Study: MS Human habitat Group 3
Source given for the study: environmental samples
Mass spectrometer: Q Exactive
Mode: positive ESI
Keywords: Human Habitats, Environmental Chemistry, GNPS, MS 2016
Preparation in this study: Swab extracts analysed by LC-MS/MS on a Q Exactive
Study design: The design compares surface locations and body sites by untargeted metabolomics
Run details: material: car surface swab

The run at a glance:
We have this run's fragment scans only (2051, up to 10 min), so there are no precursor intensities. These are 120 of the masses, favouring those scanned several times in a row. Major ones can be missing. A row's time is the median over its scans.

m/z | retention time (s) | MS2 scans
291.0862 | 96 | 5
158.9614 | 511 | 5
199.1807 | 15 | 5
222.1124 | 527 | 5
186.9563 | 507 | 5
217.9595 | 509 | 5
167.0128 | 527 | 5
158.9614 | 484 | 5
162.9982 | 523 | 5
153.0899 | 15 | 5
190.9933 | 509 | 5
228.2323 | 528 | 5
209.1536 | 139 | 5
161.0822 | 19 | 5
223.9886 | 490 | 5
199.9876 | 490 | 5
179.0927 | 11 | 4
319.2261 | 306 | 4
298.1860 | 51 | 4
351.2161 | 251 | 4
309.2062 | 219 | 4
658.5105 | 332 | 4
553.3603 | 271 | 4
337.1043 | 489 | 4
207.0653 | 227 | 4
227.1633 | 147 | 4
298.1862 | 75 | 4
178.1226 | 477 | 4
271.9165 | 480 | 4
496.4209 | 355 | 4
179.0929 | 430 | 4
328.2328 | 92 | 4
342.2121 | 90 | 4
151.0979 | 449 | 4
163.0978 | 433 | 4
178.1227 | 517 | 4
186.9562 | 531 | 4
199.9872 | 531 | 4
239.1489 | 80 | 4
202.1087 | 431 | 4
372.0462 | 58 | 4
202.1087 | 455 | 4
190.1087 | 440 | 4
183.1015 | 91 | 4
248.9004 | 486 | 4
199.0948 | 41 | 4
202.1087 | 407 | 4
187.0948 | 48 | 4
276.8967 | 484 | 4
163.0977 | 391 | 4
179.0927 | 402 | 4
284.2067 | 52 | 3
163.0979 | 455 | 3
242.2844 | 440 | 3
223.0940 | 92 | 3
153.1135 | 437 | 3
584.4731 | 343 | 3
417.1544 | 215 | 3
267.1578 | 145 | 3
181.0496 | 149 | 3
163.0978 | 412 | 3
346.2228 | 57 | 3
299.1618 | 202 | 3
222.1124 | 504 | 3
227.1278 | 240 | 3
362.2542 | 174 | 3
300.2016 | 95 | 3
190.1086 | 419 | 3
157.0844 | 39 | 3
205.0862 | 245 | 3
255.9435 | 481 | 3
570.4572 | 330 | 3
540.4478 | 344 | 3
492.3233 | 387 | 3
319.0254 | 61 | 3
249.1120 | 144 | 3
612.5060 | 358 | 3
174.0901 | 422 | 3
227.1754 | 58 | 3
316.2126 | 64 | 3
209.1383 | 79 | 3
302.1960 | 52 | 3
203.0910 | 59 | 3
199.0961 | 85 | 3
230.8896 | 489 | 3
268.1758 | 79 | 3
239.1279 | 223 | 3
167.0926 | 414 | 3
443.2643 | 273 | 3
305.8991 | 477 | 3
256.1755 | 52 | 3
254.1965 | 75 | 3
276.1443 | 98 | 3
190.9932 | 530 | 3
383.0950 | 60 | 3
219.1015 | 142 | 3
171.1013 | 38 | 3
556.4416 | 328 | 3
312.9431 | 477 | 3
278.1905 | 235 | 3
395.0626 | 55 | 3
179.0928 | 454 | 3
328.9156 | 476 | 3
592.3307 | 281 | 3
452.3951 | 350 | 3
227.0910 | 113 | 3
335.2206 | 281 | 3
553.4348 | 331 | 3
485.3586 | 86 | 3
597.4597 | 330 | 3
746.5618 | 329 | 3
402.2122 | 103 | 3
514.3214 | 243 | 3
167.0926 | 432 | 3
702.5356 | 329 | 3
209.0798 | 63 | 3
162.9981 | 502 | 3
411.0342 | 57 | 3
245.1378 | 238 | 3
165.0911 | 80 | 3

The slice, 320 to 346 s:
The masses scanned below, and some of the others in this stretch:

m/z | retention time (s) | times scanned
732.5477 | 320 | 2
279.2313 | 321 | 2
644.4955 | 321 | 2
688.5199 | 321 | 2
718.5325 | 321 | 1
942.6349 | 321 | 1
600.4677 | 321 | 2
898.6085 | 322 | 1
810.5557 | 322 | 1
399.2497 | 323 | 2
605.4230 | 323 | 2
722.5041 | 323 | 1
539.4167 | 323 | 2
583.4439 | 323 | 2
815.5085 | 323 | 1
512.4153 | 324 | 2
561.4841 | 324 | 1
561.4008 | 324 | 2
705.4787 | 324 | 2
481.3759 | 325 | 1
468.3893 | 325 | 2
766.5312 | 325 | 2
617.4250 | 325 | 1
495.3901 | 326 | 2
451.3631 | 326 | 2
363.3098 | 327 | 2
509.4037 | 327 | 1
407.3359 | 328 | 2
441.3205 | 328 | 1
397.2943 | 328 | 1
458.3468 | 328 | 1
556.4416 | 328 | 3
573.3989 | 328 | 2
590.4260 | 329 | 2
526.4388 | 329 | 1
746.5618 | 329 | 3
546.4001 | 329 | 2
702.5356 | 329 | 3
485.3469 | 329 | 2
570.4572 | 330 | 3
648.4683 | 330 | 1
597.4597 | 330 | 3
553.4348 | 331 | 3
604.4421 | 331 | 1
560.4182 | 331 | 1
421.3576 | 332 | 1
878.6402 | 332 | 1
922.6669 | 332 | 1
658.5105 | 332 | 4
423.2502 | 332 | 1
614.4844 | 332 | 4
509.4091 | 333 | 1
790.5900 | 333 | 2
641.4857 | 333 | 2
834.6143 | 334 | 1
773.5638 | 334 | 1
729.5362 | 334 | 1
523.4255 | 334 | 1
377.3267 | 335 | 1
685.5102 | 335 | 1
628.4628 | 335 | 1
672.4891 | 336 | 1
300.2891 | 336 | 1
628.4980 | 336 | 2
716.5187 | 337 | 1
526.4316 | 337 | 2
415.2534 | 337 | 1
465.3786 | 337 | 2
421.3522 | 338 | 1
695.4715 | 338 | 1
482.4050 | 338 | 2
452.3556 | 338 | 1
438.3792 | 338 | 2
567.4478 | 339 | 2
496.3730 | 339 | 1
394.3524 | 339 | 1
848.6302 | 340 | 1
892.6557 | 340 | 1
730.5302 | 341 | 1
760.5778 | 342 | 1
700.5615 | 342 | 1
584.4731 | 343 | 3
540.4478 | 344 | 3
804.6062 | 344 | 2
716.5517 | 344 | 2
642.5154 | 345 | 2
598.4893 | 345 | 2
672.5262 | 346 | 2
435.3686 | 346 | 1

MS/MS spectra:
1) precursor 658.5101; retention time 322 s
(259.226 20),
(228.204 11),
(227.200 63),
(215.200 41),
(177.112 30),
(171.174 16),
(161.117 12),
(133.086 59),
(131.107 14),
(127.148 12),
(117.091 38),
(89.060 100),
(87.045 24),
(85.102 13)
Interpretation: [M+NH4]+ of C33H68O11; a weak lead is C13-Alcohol-10-ethoxylate, CCCCCCCCCCCCCOCCOCCOCCOCCOCCOCCOCCOCCOCCOCCO or something close to it.
Structure candidates for C33H68O11 [M+NH4]+, most likely first: C13-Alcohol-10-ethoxylate, CCCCCCCCCCCCCOCCOCCOCCOCCOCCOCCOCCOCCOCCOCCO, p=43%; CC(C)CCCCCCCCCCOCCOCCOCCOCCOCCOCCOCCOCCOCCOCCO, p=5%; not listed, p=52%
Annotated peaks: 259.226: C15H31O3+; 227.200: C14H27O2+; 215.200: C13H27O2+; 171.174: C11H23O+; 161.117: C8H17O3+; 131.107: C7H15O2+; 127.148: C9H19+; 117.091: C6H13O2+; 89.060: C4H9O2+; 87.045: C4H7O2+; 85.102: C6H13+

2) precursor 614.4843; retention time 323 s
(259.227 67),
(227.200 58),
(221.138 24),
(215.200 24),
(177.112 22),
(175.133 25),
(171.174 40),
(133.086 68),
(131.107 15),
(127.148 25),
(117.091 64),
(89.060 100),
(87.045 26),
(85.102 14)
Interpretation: [M+NH4]+ of C31H64O10; a weak lead is CCCCCCCCCCCCCOCCOCCOCCOCCOCCOCCOCCOCCOCCO or something close to it.
Annotated peaks: 259.227: C15H31O3+; 227.200: C14H27O2+; 221.138: C10H21O5+; 215.200: C13H27O2+; 175.133: C9H19O3+; 171.174: C11H23O+; 131.107: C7H15O2+; 127.148: C9H19+; 117.091: C6H13O2+; 89.060: C4H9O2+; 87.045: C4H7O2+; 85.102: C6H13+

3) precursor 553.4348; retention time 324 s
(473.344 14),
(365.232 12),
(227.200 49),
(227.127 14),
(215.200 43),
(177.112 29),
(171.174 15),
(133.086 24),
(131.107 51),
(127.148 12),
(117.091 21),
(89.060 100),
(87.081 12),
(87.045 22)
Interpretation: Low-mass fragments fit 127.148 C9H19+, 89.060 C4H9O2+, 87.081 C5H11O+, 87.045 C4H7O2+. No confident formula. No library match.

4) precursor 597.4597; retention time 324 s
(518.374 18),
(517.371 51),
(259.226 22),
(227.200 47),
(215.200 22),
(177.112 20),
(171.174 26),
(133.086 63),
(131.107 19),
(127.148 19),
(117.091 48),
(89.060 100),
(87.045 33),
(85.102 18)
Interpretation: Appears at about the same time as scan 2, and together they fit one molecule, C31H64O10, as [M+NH4]+ there and [M+H]+ here. The ion is then C31H65O10+.
Annotated peaks: 259.226: C15H31O3+; 227.200: C14H27O2+; 215.200: C13H27O2+; 171.174: C11H23O+; 131.107: C7H15O2+; 127.148: C9H19+; 117.091: C6H13O2+; 89.060: C4H9O2+; 87.045: C4H7O2+; 85.102: C6H13+

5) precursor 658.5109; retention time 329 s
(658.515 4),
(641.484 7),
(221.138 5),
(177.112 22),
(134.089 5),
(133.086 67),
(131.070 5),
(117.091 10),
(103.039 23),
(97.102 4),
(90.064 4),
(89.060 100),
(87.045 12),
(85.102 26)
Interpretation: [M+NH4]+ of C33H68O11; a weak lead is C13-Alcohol-10-ethoxylate, CCCCCCCCCCCCCOCCOCCOCCOCCOCCOCCOCCOCCOCCOCCO or something close to it.
Structure candidates for C33H68O11 [M+NH4]+, most likely first: C13-Alcohol-10-ethoxylate, CCCCCCCCCCCCCOCCOCCOCCOCCOCCOCCOCCOCCOCCOCCO, p=41%; CC(C)CCCCCCCCCCOCCOCCOCCOCCOCCOCCOCCOCCOCCOCCO, p=5%; not listed, p=54%
Annotated peaks: 658.515: precursor; 641.484: C33H69O11+ (NH3 lost); 221.138: C10H21O5+; 131.070: C6H11O3+; 117.091: C6H13O2+; 103.039: C4H7O3+; 89.060: C4H9O2+; 87.045: C4H7O2+; 85.102: C6H13+

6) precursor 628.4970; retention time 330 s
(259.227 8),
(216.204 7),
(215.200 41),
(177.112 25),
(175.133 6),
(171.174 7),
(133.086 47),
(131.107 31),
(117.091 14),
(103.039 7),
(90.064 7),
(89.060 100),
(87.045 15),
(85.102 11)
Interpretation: Ion C32H70NO10+, likely [M+NH4]+ of C32H66O10; structure open. A better scan would help confirm this.
Annotated peaks: 259.227: C15H31O3+; 215.200: C13H27O2+; 175.133: C9H19O3+; 171.174: C11H23O+; 131.107: C7H15O2+; 117.091: C6H13O2+; 103.039: C4H7O3+; 89.060: C4H9O2+; 87.045: C4H7O2+; 85.102: C6H13+

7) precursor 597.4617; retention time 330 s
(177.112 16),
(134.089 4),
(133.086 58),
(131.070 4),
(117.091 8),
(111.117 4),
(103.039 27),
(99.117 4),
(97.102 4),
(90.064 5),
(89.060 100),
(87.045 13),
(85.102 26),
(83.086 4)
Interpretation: Elutes with scan 2, and together they fit one molecule, C31H64O10, as [M+NH4]+ there and [M+H]+ here. Without that clue: Low-mass fragments fit 103.039 C4H7O3+, 89.060 C4H9O2+, 87.045 C4H7O2+, 85.102 C6H13+. No confident formula. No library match.

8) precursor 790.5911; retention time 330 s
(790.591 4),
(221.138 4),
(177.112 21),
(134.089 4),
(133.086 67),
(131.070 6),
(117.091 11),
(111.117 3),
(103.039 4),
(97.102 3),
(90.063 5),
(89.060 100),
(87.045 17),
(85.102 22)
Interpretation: Ion C39H84NO14+, likely [M+NH4]+ of C39H80O14; structure open.
Structure candidates for C39H80O14 [M+NH4]+, most likely first: CCCCCCCCCCCCCOCCOCCOCCOCCOCCOCCOCCOCCOCCOCCOCCOCCOCCO, p=45%; CC(C)CCCCCCCCCCOCCOCCOCCOCCOCCOCCOCCOCCOCCOCCOCCOCCOCCO, p=5%; not listed, p=50%
Annotated peaks: 790.591: precursor; 221.138: C10H21O5+; 131.070: C6H11O3+; 117.091: C6H13O2+; 103.039: C4H7O3+; 89.060: C4H9O2+; 87.045: C4H7O2+; 85.102: C6H13+

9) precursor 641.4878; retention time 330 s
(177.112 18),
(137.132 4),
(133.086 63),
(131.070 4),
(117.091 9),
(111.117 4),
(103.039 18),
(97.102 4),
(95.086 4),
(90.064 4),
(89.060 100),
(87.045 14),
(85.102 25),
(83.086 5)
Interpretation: Elutes with scan 1, and the two masses fit one molecule, C33H68O11, as [M+NH4]+ there and [M+H]+ here. From this scan alone: Low-mass fragments fit 117.091 C6H13O2+, 103.039 C4H7O3+, 89.060 C4H9O2+, 87.045 C4H7O2+, 85.102 C6H13+. No confident formula. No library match.

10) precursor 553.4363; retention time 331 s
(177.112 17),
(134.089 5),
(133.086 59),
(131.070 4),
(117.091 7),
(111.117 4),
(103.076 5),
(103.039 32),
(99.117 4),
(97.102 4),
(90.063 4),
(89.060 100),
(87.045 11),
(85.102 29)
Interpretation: Low-mass fragments fit 103.039 C4H7O3+, 89.060 C4H9O2+, 87.045 C4H7O2+, 85.102 C6H13+. No confident formula. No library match.

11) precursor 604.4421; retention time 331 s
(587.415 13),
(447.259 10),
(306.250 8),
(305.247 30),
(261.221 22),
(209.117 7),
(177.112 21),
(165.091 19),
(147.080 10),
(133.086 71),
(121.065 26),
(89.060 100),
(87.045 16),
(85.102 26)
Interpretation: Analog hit: Nonoxynol-9 | CCCCCCCCCc1ccc(OCCOCCOCCOCCOCCOCCOCCOCCOCCO)cc1 | [M+NH4]+ | delta -30.0106 | -CH2O. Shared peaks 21, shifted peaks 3. Ion C32H62NO9+, neutral C32H58O9. Treat the relationship as a lead only.
Annotated peaks: 587.415: C32H59O9+ (NH3 lost); 305.247: C20H33O2+; 261.221: C18H29O+; 209.117: C12H17O3+; 165.091: C10H13O2+; 147.080: C10H11O+; 121.065: C8H9O+; 87.045: C4H7O2+; 85.102: C6H13+

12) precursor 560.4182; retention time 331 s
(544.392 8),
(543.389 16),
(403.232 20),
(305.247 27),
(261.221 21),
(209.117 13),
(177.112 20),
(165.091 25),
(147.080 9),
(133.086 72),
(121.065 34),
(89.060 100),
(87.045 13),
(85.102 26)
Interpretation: Ion C30H58NO8+, likely [M+NH4]+ of C30H54O8; structure open.
Annotated peaks: 543.389: C30H55O8+ (NH3 lost); 403.232: C20H35O8+; 305.247: C20H33O2+; 261.221: C18H29O+; 209.117: C12H17O3+; 165.091: C10H13O2+; 147.080: C10H11O+; 121.065: C8H9O+; 87.045: C4H7O2+; 85.102: C6H13+

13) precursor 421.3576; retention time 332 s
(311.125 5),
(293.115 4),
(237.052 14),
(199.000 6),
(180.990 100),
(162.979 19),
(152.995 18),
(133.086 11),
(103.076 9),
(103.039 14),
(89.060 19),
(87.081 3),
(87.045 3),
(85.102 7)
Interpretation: Low-mass fragments fit 103.076 C5H11O2+, 103.039 C4H7O3+, 89.060 C4H9O2+, 85.102 C6H13+. No confident formula. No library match.

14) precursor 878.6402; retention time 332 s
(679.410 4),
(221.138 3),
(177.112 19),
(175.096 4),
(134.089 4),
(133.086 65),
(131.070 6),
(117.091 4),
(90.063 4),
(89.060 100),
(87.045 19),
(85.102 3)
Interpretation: Best ion formula, uncertain: C43H92NO16+.
Structure candidates for C43H88O16 [M+NH4]+, most likely first: CCCCCCCCCCCCCOCCOCCOCCOCCOCCOCCOCCOCCOCCOCCOCCOCCOCCOCCOCCO, p=34%; not listed, p=66%
Annotated peaks: 131.070: C6H11O3+; 89.060: C4H9O2+; 87.045: C4H7O2+

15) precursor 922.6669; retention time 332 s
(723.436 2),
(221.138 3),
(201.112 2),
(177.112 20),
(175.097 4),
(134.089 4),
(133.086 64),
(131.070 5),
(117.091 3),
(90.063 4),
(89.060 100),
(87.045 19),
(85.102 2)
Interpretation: [M+NH4]+ of C45H92O17; a weak lead is CCCCCCCCCCCCCOCCOCCOCCOCCOCCOCCOCCOCCOCCOCCOCCOCCOCCOCCOCCOCCO or something close to it. Likely class: Organooxygen compounds.
Structure candidates for C45H92O17 [M+NH4]+, most likely first: CCCCCCCCCCCCCOCCOCCOCCOCCOCCOCCOCCOCCOCCOCCOCCOCCOCCOCCOCCOCCO, p=41%; CC(C)CCCCCCCCCCOCCOCCOCCOCCOCCOCCOCCOCCOCCOCCOCCOCCOCCOCCOCCOCCO, p=3%; not listed, p=56%
Annotated peaks: 175.097: C8H15O4+; 131.070: C6H11O3+; 89.060: C4H9O2+; 87.045: C4H7O2+

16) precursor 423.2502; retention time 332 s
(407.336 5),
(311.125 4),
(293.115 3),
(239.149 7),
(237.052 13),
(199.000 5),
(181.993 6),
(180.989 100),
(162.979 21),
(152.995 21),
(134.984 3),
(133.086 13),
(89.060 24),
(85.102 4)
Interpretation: Tentatively dibutyl 2-dibutoxyphosphorylbutanedioate, CCCCOC(=O)CC(C(=O)OCCCC)P(=O)(OCCCC)OCCCC (C20H39O7P, [M+H]+).
Structure candidates for C20H39O7P [M+H]+, most likely first: dibutyl 2-dibutoxyphosphorylbutanedioate, CCCCOC(=O)CC(C(=O)OCCCC)P(=O)(OCCCC)OCCCC, p=54%; not listed, p=46%
Annotated peaks: 237.052: C8H14O6P+; 199.000: C4H8O7P+; 180.989: C4H6O6P+; 162.979: C4H4O5P+; 152.995: C3H6O5P+; 89.060: C4H9O2+

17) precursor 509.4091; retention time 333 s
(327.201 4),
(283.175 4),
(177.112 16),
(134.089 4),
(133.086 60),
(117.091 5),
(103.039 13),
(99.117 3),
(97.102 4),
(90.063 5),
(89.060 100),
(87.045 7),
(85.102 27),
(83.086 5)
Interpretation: Low-mass fragments fit 103.039 C4H7O3+, 89.060 C4H9O2+, 87.045 C4H7O2+, 85.102 C6H13+. No confident formula. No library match.

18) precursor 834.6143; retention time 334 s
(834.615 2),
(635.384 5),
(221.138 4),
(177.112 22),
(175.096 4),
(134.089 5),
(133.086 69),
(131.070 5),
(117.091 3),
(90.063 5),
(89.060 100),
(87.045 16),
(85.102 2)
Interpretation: [M+NH4]+ of C41H84O15; a weak lead is CCCCCCCCCCCCCOCCOCCOCCOCCOCCOCCOCCOCCOCCOCCOCCOCCOCCOCCO or something close to it.
Structure candidates for C41H84O15 [M+NH4]+, most likely first: CCCCCCCCCCCCCOCCOCCOCCOCCOCCOCCOCCOCCOCCOCCOCCOCCOCCOCCO, p=37%; CC(C)CCCCCCCCCCOCCOCCOCCOCCOCCOCCOCCOCCOCCOCCOCCOCCOCCOCCO, p=5%; not listed, p=58%
Annotated peaks: 834.615: precursor; 635.384: C28H59O15+; 221.138: C10H21O5+; 131.070: C6H11O3+; 89.060: C4H9O2+; 87.045: C4H7O2+

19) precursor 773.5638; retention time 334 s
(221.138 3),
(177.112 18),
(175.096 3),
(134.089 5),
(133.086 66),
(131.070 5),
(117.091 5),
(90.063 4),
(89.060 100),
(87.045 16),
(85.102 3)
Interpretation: Appears at about the same time as scan 8, and together they fit one molecule, C39H80O14, as [M+NH4]+ there and [M+H]+ here. Without that clue: Low-mass fragments fit 89.060 C4H9O2+, 87.045 C4H7O2+. No confident formula. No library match.

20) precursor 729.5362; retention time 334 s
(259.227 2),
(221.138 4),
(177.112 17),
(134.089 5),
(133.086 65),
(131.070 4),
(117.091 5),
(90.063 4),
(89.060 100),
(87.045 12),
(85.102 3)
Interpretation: Best ion formula, uncertain: C37H77O13+. Likely class: Organooxygen compounds.
Annotated peaks: 131.070: C6H11O3+; 117.091: C6H13O2+; 89.060: C4H9O2+; 87.045: C4H7O2+

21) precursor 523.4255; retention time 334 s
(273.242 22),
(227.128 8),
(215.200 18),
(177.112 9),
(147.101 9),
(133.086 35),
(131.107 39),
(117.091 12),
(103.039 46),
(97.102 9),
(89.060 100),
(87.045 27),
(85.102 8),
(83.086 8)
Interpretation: Low-mass fragments fit 117.091 C6H13O2+, 103.039 C4H7O3+, 97.102 C7H13+, 89.060 C4H9O2+, 87.045 C4H7O2+, 85.102 C6H13+, 83.086 C6H11+. No confident formula. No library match.

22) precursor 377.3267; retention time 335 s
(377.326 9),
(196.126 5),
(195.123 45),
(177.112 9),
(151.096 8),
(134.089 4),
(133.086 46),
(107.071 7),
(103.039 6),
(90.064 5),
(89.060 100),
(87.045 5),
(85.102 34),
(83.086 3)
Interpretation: Ion C21H45O5+, likely [M+H]+ of C21H44O5; structure open.
Structure candidates for C21H44O5 [M+H]+, most likely first: 2-[2-[2-(2-tridecoxyethoxy)ethoxy]ethoxy]ethanol, CCCCCCCCCCCCCOCCOCCOCCOCCO, p=43%; 2-[2-[2-[2-(11-methyldodecoxy)ethoxy]ethoxy]ethoxy]ethanol, CC(C)CCCCCCCCCCOCCOCCOCCOCCO, p=5%; not listed, p=52%
Annotated peaks: 377.326: precursor; 195.123: C8H19O5+; 151.096: C6H15O4+; 107.071: C4H11O3+; 103.039: C4H7O3+; 87.045: C4H7O2+; 85.102: C6H13+

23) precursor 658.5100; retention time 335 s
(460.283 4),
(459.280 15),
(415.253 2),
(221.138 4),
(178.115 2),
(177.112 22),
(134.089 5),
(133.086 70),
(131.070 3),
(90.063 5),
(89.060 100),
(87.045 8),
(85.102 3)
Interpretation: Ion C33H72NO11+, likely [M+NH4]+ of C33H68O11; structure open. Likely class: Organooxygen compounds.
Structure candidates for C33H68O11 [M+NH4]+, most likely first: C13-Alcohol-10-ethoxylate, CCCCCCCCCCCCCOCCOCCOCCOCCOCCOCCOCCOCCOCCOCCO, p=23%; CCCCCCCCCCCC(C)OCCOCCOCCOCCOCCOCCOCCOCCOCCOCCO, p=20%; CC(C)CCCCCCCCCCOCCOCCOCCOCCOCCOCCOCCOCCOCCOCCO, p=5%; not listed, p=52%
Annotated peaks: 459.280: C20H43O11+; 221.138: C10H21O5+; 89.060: C4H9O2+; 87.045: C4H7O2+

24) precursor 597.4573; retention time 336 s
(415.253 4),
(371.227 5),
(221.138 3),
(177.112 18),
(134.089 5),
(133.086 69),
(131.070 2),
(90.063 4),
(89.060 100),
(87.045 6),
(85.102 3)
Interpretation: This mass peaks at the same time as that of scan 2, and together they fit one molecule, C31H64O10, as [M+NH4]+ there and [M+H]+ here. That would make the ion C31H65O10+.
Structure candidates for C31H64O10 [M+H]+, most likely first: CCCCCCCCCCCCCOCCOCCOCCOCCOCCOCCOCCOCCOCCO, p=15%; not listed, p=85%
Annotated peaks: 415.253: C18H39O10+; 371.227: C16H35O9+; 89.060: C4H9O2+; 87.045: C4H7O2+

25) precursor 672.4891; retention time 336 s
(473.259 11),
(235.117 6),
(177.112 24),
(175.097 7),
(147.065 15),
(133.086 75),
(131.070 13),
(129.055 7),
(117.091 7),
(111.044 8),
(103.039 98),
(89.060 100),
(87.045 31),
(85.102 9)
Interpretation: Ion C33H70NO12+, likely [M+NH4]+ of C33H66O12; structure open.
Annotated peaks: 473.259: C20H41O12+; 235.117: C10H19O6+; 175.097: C8H15O4+; 147.065: C6H11O4+; 131.070: C6H11O3+; 129.055: C6H9O3+; 117.091: C6H13O2+; 111.044: C6H7O2+; 103.039: C4H7O3+; 89.060: C4H9O2+; 87.045: C4H7O2+; 85.102: C6H13+

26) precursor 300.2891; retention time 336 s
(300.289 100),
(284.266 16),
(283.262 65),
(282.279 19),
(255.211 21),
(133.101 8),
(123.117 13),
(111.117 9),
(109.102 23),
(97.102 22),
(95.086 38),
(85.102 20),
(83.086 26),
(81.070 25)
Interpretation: Level 3: related to the [M+H]+ ion of Heptadecanoyl Ethanolamide, CCCCCCCCCCCCCCCCC(=O)NCCO, with -CH2 (-14.0157 Da). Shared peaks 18, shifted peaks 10. Formula C18H37NO2, [M+H]+. The formula is firmer than the structure.
Annotated peaks: 300.289: precursor; 283.262: C18H35O2+ (NH3 lost); 282.279: C18H36NO+ (H2O lost); 123.117: C9H15+; 111.117: C8H15+; 109.102: C8H13+; 97.102: C7H13+; 95.086: C7H11+; 85.102: C6H13+; 83.086: C6H11+; 81.070: C6H9+

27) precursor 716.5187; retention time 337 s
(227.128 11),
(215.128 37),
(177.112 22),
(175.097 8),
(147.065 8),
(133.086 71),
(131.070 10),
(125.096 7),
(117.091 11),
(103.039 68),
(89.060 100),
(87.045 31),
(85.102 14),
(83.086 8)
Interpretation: Ion C35H74NO13+, likely [M+NH4]+ of C35H70O13; structure open.
Structure candidates for C35H70O13 [M+NH4]+, most likely first: CCCCCCCCCCCCCOCCOCCOCCOCCOCCOCCOCCOCCOCCOCCOCC(=O)O, p=49%; not listed, p=51%
Annotated peaks: 227.128: C12H19O4+; 215.128: C11H19O4+; 175.097: C8H15O4+; 147.065: C6H11O4+; 131.070: C6H11O3+; 125.096: C8H13O+; 117.091: C6H13O2+; 103.039: C4H7O3+; 89.060: C4H9O2+; 87.045: C4H7O2+; 85.102: C6H13+; 83.086: C6H11+

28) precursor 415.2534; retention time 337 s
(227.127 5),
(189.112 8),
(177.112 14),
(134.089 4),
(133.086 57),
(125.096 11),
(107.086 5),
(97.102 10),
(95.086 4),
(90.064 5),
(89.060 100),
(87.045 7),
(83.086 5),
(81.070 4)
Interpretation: Tentative formulas, best first: C18H39O10+ 0.83. If right, neutral C18H38O10, [M+H]+. If C18H39O10+: fragments: 227.127 C12H19O4+, 189.112 C9H17O4+, 125.096 C8H13O+, 107.086 C8H11+, 97.102 C7H13+, 95.086 C7H11+, 89.060 C4H9O2+, 87.045 C4H7O2+, 83.086 C6H11+, 81.070 C6H9+. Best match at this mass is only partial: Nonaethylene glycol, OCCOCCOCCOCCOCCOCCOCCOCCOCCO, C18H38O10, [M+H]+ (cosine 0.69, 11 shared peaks).

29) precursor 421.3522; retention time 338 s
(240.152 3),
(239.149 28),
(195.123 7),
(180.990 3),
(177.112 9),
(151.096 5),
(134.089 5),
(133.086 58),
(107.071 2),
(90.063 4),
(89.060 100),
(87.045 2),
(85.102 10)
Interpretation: Ion C23H49O6+, likely [M+H]+ of C23H48O6; structure open.
Structure candidates for C23H48O6 [M+H]+, most likely first: 2-[2-[2-[2-(2-tridecoxyethoxy)ethoxy]ethoxy]ethoxy]ethanol, CCCCCCCCCCCCCOCCOCCOCCOCCOCCO, p=46%; CC(C)CC(C)CC(C)CC(C)COCCOCCOCCOCCOCCO, p=4%; CC(C)CC(C)CCCC(C)CCOCCOCCOCCOCCOCCO, p=3%; not listed, p=47%
Annotated peaks: 239.149: C10H23O6+; 195.123: C8H19O5+; 151.096: C6H15O4+; 85.102: C6H13+

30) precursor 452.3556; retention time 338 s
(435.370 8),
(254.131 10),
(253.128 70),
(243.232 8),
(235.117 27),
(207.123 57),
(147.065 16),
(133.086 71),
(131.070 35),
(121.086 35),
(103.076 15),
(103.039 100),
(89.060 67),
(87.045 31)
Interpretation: Ion C23H50NO7+, likely [M+NH4]+ of C23H46O7; structure open. Likely class: Carboxylic acids and derivatives.
Annotated peaks: 253.128: C10H21O7+; 243.232: C15H31O2+; 235.117: C10H19O6+; 207.123: C9H19O5+; 147.065: C6H11O4+; 131.070: C6H11O3+; 121.086: C5H13O3+; 103.076: C5H11O2+; 103.039: C4H7O3+; 89.060: C4H9O2+; 87.045: C4H7O2+

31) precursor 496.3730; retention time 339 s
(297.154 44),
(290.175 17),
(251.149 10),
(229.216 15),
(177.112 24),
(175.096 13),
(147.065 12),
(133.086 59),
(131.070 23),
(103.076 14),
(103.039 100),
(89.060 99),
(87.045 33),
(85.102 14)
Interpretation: Low-mass fragments fit 103.076 C5H11O2+, 103.039 C4H7O3+, 89.060 C4H9O2+, 87.045 C4H7O2+, 85.102 C6H13+. No confident formula. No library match.

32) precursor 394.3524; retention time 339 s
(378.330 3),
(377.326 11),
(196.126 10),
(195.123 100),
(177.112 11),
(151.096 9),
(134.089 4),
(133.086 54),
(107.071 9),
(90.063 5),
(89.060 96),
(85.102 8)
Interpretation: Comes out with scan 22, and the two masses fit one molecule, C21H44O5, as [M+H]+ there and [M+NH4]+ here. So this ion is probably C21H48NO5+.
Structure candidates for C21H44O5 [M+NH4]+, most likely first: 2-[2-[2-(2-tridecoxyethoxy)ethoxy]ethoxy]ethanol, CCCCCCCCCCCCCOCCOCCOCCOCCO, p=13%; 2-[2-[2-(2-tridecan-7-yloxyethoxy)ethoxy]ethoxy]ethanol, CCCCCCC(CCCCCC)OCCOCCOCCOCCO, p=6%; CCCCCCCCCCCC(C)OCCOCCOCCOCCO (in silico), p=4%; not listed, p=77%
Annotated peaks: 377.326: C21H45O5+ (NH3 lost); 195.123: C8H19O5+; 151.096: C6H15O4+; 107.071: C4H11O3+; 85.102: C6H13+

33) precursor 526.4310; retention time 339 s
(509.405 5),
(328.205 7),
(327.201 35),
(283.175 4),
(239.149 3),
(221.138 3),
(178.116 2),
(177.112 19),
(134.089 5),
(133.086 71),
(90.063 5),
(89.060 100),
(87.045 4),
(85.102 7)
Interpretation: Ion C27H60NO8+, likely [M+NH4]+ of C27H56O8; structure open.
Structure candidates for C27H56O8 [M+NH4]+, most likely first: CCCCCCCCCCCCCOCCOCCOCCOCCOCCOCCOCCO, p=19%; CCCCCCCCCCCC(C)OCCOCCOCCOCCOCCOCCOCCO (in silico), p=10%; not listed, p=71%
Annotated peaks: 509.405: C27H57O8+ (NH3 lost); 327.201: C14H31O8+; 283.175: C12H27O7+; 85.102: C6H13+

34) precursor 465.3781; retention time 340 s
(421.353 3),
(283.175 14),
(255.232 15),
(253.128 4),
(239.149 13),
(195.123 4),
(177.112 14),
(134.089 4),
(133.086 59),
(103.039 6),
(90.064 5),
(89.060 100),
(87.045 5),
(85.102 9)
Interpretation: Ion C25H53O7+, likely [M+H]+ of C25H52O7; structure open.
Annotated peaks: 283.175: C12H27O7+; 255.232: C16H31O2+; 239.149: C10H23O6+; 103.039: C4H7O3+; 87.045: C4H7O2+; 85.102: C6H13+

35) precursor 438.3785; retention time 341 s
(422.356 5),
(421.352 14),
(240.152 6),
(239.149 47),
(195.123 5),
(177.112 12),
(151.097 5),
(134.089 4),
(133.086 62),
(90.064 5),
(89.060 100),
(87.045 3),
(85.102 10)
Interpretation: Elutes with scan 29, and the two masses fit one molecule, C23H48O6, as [M+H]+ there and [M+NH4]+ here. The ion is then C23H52NO6+.
Annotated peaks: 421.352: C23H49O6+ (NH3 lost); 239.149: C10H23O6+; 195.123: C8H19O5+; 151.097: C6H15O4+; 85.102: C6H13+

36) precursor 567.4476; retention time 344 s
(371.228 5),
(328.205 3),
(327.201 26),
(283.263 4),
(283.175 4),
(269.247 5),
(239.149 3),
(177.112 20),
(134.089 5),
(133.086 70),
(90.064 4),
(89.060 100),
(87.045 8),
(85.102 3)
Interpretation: Ion C30H63O9+, likely [M+H]+ of C30H62O9; structure open.
Annotated peaks: 371.228: C16H35O9+; 327.201: C14H31O8+; 269.247: C17H33O2+; 89.060: C4H9O2+; 87.045: C4H7O2+

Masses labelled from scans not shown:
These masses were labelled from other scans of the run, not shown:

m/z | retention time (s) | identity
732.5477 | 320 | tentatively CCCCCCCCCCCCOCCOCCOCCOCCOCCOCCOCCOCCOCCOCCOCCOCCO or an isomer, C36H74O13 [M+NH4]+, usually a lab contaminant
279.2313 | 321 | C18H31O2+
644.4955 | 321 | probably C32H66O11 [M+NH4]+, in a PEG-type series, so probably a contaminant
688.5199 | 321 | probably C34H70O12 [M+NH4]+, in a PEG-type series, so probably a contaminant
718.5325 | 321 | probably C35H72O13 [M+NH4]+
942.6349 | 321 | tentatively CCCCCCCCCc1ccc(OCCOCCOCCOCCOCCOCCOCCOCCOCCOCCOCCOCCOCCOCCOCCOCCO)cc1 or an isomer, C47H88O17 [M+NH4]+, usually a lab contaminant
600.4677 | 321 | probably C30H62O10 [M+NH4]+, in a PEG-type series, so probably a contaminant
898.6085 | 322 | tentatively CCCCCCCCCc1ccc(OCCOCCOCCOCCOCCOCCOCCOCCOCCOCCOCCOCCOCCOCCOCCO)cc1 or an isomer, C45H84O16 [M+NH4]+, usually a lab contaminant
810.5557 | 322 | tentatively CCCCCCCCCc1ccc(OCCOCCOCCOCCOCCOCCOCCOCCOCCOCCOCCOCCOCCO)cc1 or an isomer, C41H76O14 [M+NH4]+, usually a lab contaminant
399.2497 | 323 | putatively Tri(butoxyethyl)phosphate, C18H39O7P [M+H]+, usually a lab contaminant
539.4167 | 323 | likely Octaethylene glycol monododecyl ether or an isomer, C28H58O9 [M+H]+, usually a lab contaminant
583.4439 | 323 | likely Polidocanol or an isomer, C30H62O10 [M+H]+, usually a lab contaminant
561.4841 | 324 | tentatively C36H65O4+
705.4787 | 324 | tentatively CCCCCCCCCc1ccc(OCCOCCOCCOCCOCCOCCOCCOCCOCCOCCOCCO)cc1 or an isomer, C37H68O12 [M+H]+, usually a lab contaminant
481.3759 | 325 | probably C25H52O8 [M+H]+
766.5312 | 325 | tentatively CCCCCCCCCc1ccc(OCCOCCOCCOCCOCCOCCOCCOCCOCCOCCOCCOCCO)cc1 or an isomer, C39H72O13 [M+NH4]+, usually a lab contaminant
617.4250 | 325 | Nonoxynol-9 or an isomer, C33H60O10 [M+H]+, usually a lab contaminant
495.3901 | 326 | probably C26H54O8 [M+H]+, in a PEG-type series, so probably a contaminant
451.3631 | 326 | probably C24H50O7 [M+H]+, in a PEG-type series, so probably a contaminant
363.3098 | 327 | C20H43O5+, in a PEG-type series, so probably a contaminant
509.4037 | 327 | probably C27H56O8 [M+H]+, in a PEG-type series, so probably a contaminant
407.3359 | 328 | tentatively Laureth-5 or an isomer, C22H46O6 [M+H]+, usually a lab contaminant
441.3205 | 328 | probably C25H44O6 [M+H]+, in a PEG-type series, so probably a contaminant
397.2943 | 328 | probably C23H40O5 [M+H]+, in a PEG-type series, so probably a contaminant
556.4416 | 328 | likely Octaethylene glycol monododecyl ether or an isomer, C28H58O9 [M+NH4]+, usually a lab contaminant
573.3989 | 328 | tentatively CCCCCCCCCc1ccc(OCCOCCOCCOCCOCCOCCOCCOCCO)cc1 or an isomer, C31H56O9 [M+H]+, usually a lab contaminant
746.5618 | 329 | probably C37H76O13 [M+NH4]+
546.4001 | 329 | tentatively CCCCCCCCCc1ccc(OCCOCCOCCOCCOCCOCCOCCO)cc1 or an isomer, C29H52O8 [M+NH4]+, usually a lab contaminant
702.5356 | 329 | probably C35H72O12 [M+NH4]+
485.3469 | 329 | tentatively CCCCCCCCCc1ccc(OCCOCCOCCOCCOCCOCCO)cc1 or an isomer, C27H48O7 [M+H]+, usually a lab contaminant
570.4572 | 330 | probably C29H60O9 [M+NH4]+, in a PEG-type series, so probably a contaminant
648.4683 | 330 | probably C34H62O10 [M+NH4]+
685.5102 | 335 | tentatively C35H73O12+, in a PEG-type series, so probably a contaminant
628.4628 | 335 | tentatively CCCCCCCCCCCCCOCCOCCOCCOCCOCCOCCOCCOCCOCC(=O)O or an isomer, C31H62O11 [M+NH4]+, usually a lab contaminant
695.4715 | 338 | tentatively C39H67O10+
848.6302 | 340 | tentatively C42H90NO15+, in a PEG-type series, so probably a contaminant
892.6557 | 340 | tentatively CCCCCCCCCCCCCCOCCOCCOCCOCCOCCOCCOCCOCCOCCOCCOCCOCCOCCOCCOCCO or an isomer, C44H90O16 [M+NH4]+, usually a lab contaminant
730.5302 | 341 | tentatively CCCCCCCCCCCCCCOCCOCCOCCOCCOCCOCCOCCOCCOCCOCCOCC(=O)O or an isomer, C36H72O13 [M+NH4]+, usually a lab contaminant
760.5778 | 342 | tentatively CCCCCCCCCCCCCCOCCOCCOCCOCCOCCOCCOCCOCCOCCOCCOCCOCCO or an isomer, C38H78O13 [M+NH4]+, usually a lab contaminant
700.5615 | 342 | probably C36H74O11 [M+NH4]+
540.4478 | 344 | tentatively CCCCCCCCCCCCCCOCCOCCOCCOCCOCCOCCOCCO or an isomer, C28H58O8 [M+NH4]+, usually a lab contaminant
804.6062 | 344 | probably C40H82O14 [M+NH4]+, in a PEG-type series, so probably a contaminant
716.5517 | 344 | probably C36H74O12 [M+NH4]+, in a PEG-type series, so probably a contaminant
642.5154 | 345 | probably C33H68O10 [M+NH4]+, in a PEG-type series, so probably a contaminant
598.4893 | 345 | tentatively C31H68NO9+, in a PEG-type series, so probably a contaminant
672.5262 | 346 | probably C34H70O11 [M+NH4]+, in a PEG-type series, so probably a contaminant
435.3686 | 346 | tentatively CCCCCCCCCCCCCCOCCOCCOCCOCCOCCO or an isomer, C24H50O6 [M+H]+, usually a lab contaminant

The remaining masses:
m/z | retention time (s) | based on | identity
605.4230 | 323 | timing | probably [M+Na]+ of the molecule that gives 600.4677 (C30H62O10), in a PEG-type series, so probably a contaminant
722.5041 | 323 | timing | probably [M+NH4]+ of the molecule that gives 705.4787 (C37H68O12), usually a lab contaminant
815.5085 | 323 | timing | probably [M+Na]+ of the molecule that gives 810.5557 (C41H76O14), usually a lab contaminant
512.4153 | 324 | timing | probably [M+NH4]+ of the molecule that gives 495.3901 (C26H54O8), in a PEG-type series, so probably a contaminant
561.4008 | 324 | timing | probably [M+Na]+ of the molecule that gives 539.4167 (likely Octaethylene glycol monododecyl ether or an isomer), usually a lab contaminant
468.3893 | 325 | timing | probably [M+NH4]+ of the molecule that gives 451.3631 (C24H50O7), in a PEG-type series, so probably a contaminant
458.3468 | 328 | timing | probably [M+NH4]+ of the molecule that gives 441.3205 (C25H44O6), in a PEG-type series, so probably a contaminant
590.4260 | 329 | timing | probably [M+NH4]+ of the molecule that gives 573.3989 (tentatively CCCCCCCCCc1ccc(OCCOCCOCCOCCOCCOCCOCCOCCO)cc1 or an isomer), usually a lab contaminant
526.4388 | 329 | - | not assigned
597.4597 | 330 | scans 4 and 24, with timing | probably [M+H]+ of the molecule that gives 614.4844 (tentatively CCCCCCCCCCCCCOCCOCCOCCOCCOCCOCCOCCOCCOCCO or an isomer), usually a lab contaminant
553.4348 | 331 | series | probably an ethoxylated polymer, in a series with steps of C2H4O
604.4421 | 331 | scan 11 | probably C32H58O9 [M+NH4]+
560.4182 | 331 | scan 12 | probably C30H54O8 [M+NH4]+
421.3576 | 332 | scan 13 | not assigned
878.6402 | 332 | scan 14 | tentatively C43H92NO16+
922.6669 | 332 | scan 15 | tentatively CCCCCCCCCCCCCOCCOCCOCCOCCOCCOCCOCCOCCOCCOCCOCCOCCOCCOCCOCCOCCO or an isomer, C45H92O17 [M+NH4]+, usually a lab contaminant
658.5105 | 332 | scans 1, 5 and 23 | tentatively C13-Alcohol-10-ethoxylate or an isomer, C33H68O11 [M+NH4]+, usually a lab contaminant
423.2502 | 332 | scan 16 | tentatively dibutyl 2-dibutoxyphosphorylbutanedioate, C20H39O7P [M+H]+, usually a lab contaminant
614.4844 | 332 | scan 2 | tentatively CCCCCCCCCCCCCOCCOCCOCCOCCOCCOCCOCCOCCOCCO or an isomer, C31H64O10 [M+NH4]+, usually a lab contaminant
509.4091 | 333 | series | probably an ethoxylated polymer, in a series with steps of C2H4O
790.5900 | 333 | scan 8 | probably C39H80O14 [M+NH4]+
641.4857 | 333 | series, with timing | probably [M+H]+ of the molecule that gives 658.5105 (tentatively C13-Alcohol-10-ethoxylate or an isomer), usually a lab contaminant
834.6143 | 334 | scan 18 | tentatively CCCCCCCCCCCCCOCCOCCOCCOCCOCCOCCOCCOCCOCCOCCOCCOCCOCCOCCO or an isomer, C41H84O15 [M+NH4]+, usually a lab contaminant
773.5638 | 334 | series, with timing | probably [M+H]+ of the molecule that gives 790.5900 (C39H80O14)
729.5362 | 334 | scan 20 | tentatively C37H77O13+, in a PEG-type series, so probably a contaminant
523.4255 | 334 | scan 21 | not assigned
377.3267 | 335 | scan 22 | probably C21H44O5 [M+H]+, in a PEG-type series, so probably a contaminant
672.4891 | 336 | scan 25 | probably C33H66O12 [M+NH4]+
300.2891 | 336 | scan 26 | probably C18H37NO2 [M+H]+
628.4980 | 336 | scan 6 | probably C32H66O10 [M+NH4]+, in a PEG-type series, so probably a contaminant
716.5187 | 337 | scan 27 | probably C35H70O13 [M+NH4]+
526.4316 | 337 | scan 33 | probably C27H56O8 [M+NH4]+, in a PEG-type series, so probably a contaminant
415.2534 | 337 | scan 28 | not assigned
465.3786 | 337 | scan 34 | probably C25H52O7 [M+H]+, in a PEG-type series, so probably a contaminant
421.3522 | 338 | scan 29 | probably C23H48O6 [M+H]+, in a PEG-type series, so probably a contaminant
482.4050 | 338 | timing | probably [M+NH4]+ of the molecule that gives 465.3786 (C25H52O7), in a PEG-type series, so probably a contaminant
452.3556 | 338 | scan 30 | probably C23H46O7 [M+NH4]+
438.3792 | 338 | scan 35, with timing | probably [M+NH4]+ of the molecule that gives 421.3522 (C23H48O6), in a PEG-type series, so probably a contaminant
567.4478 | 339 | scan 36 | probably C30H62O9 [M+H]+
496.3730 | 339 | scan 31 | not assigned
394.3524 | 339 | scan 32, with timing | probably [M+NH4]+ of the molecule that gives 377.3267 (C21H44O5), in a PEG-type series, so probably a contaminant
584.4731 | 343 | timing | probably [M+NH4]+ of the molecule that gives 567.4478 (C30H62O9)

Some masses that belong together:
- At 321 s, 2 masses probably come from one molecule, C30H62O10, in a PEG-type series, so probably a contaminant: 600.4677 [M+NH4]+ and 605.4230 [M+Na]+.
- At 322 s, 2 masses probably come from one molecule, tentatively CCCCCCCCCc1ccc(OCCOCCOCCOCCOCCOCCOCCOCCOCCOCCOCCOCCOCCO)cc1 or an isomer (C41H76O14), usually a lab contaminant: 810.5557 [M+NH4]+ and 815.5085 [M+Na]+.
- At 323 s, 2 masses probably come from one molecule, likely Octaethylene glycol monododecyl ether or an isomer (C28H58O9), usually a lab contaminant: 539.4167 [M+H]+ and 561.4008 [M+Na]+.
- At 324 s, 2 masses probably come from one molecule, tentatively CCCCCCCCCc1ccc(OCCOCCOCCOCCOCCOCCOCCOCCOCCOCCOCCO)cc1 or an isomer (C37H68O12), usually a lab contaminant: 705.4787 [M+H]+ and 722.5041 [M+NH4]+.
- At 326 s, 2 masses probably come from one molecule, C26H54O8, in a PEG-type series, so probably a contaminant: 495.3901 [M+H]+ and 512.4153 [M+NH4]+.
- At 326 s, 2 masses probably come from one molecule, C24H50O7, in a PEG-type series, so probably a contaminant: 451.3631 [M+H]+ and 468.3893 [M+NH4]+.
- At 328 s, 2 masses probably come from one molecule, C25H44O6, in a PEG-type series, so probably a contaminant: 441.3205 [M+H]+ and 458.3468 [M+NH4]+.
- At 328 s, 2 masses probably come from one molecule, tentatively CCCCCCCCCc1ccc(OCCOCCOCCOCCOCCOCCOCCOCCO)cc1 or an isomer (C31H56O9), usually a lab contaminant: 573.3989 [M+H]+ and 590.4260 [M+NH4]+.
- At 332 s, 2 masses probably come from one molecule, tentatively C13-Alcohol-10-ethoxylate or an isomer (C33H68O11), usually a lab contaminant: 658.5105 [M+NH4]+ and 641.4857 [M+H]+.
- At 332 s, 2 masses probably come from one molecule, tentatively CCCCCCCCCCCCCOCCOCCOCCOCCOCCOCCOCCOCCOCCO or an isomer (C31H64O10), usually a lab contaminant: 614.4844 [M+NH4]+ and 597.4597 [M+H]+.
- At 333 s, 2 masses probably come from one molecule, C39H80O14: 790.5900 [M+NH4]+ and 773.5638 [M+H]+.
- At 335 s, 2 masses probably come from one molecule, C21H44O5, in a PEG-type series, so probably a contaminant: 377.3267 [M+H]+ and 394.3524 [M+NH4]+.
- At 337 s, 2 masses probably come from one molecule, C25H52O7, in a PEG-type series, so probably a contaminant: 465.3786 [M+H]+ and 482.4050 [M+NH4]+.
- At 338 s, 2 masses probably come from one molecule, C23H48O6, in a PEG-type series, so probably a contaminant: 421.3522 [M+H]+ and 438.3792 [M+NH4]+.
- At 339 s, 2 masses probably come from one molecule, C30H62O9: 567.4478 [M+H]+ and 584.4731 [M+NH4]+.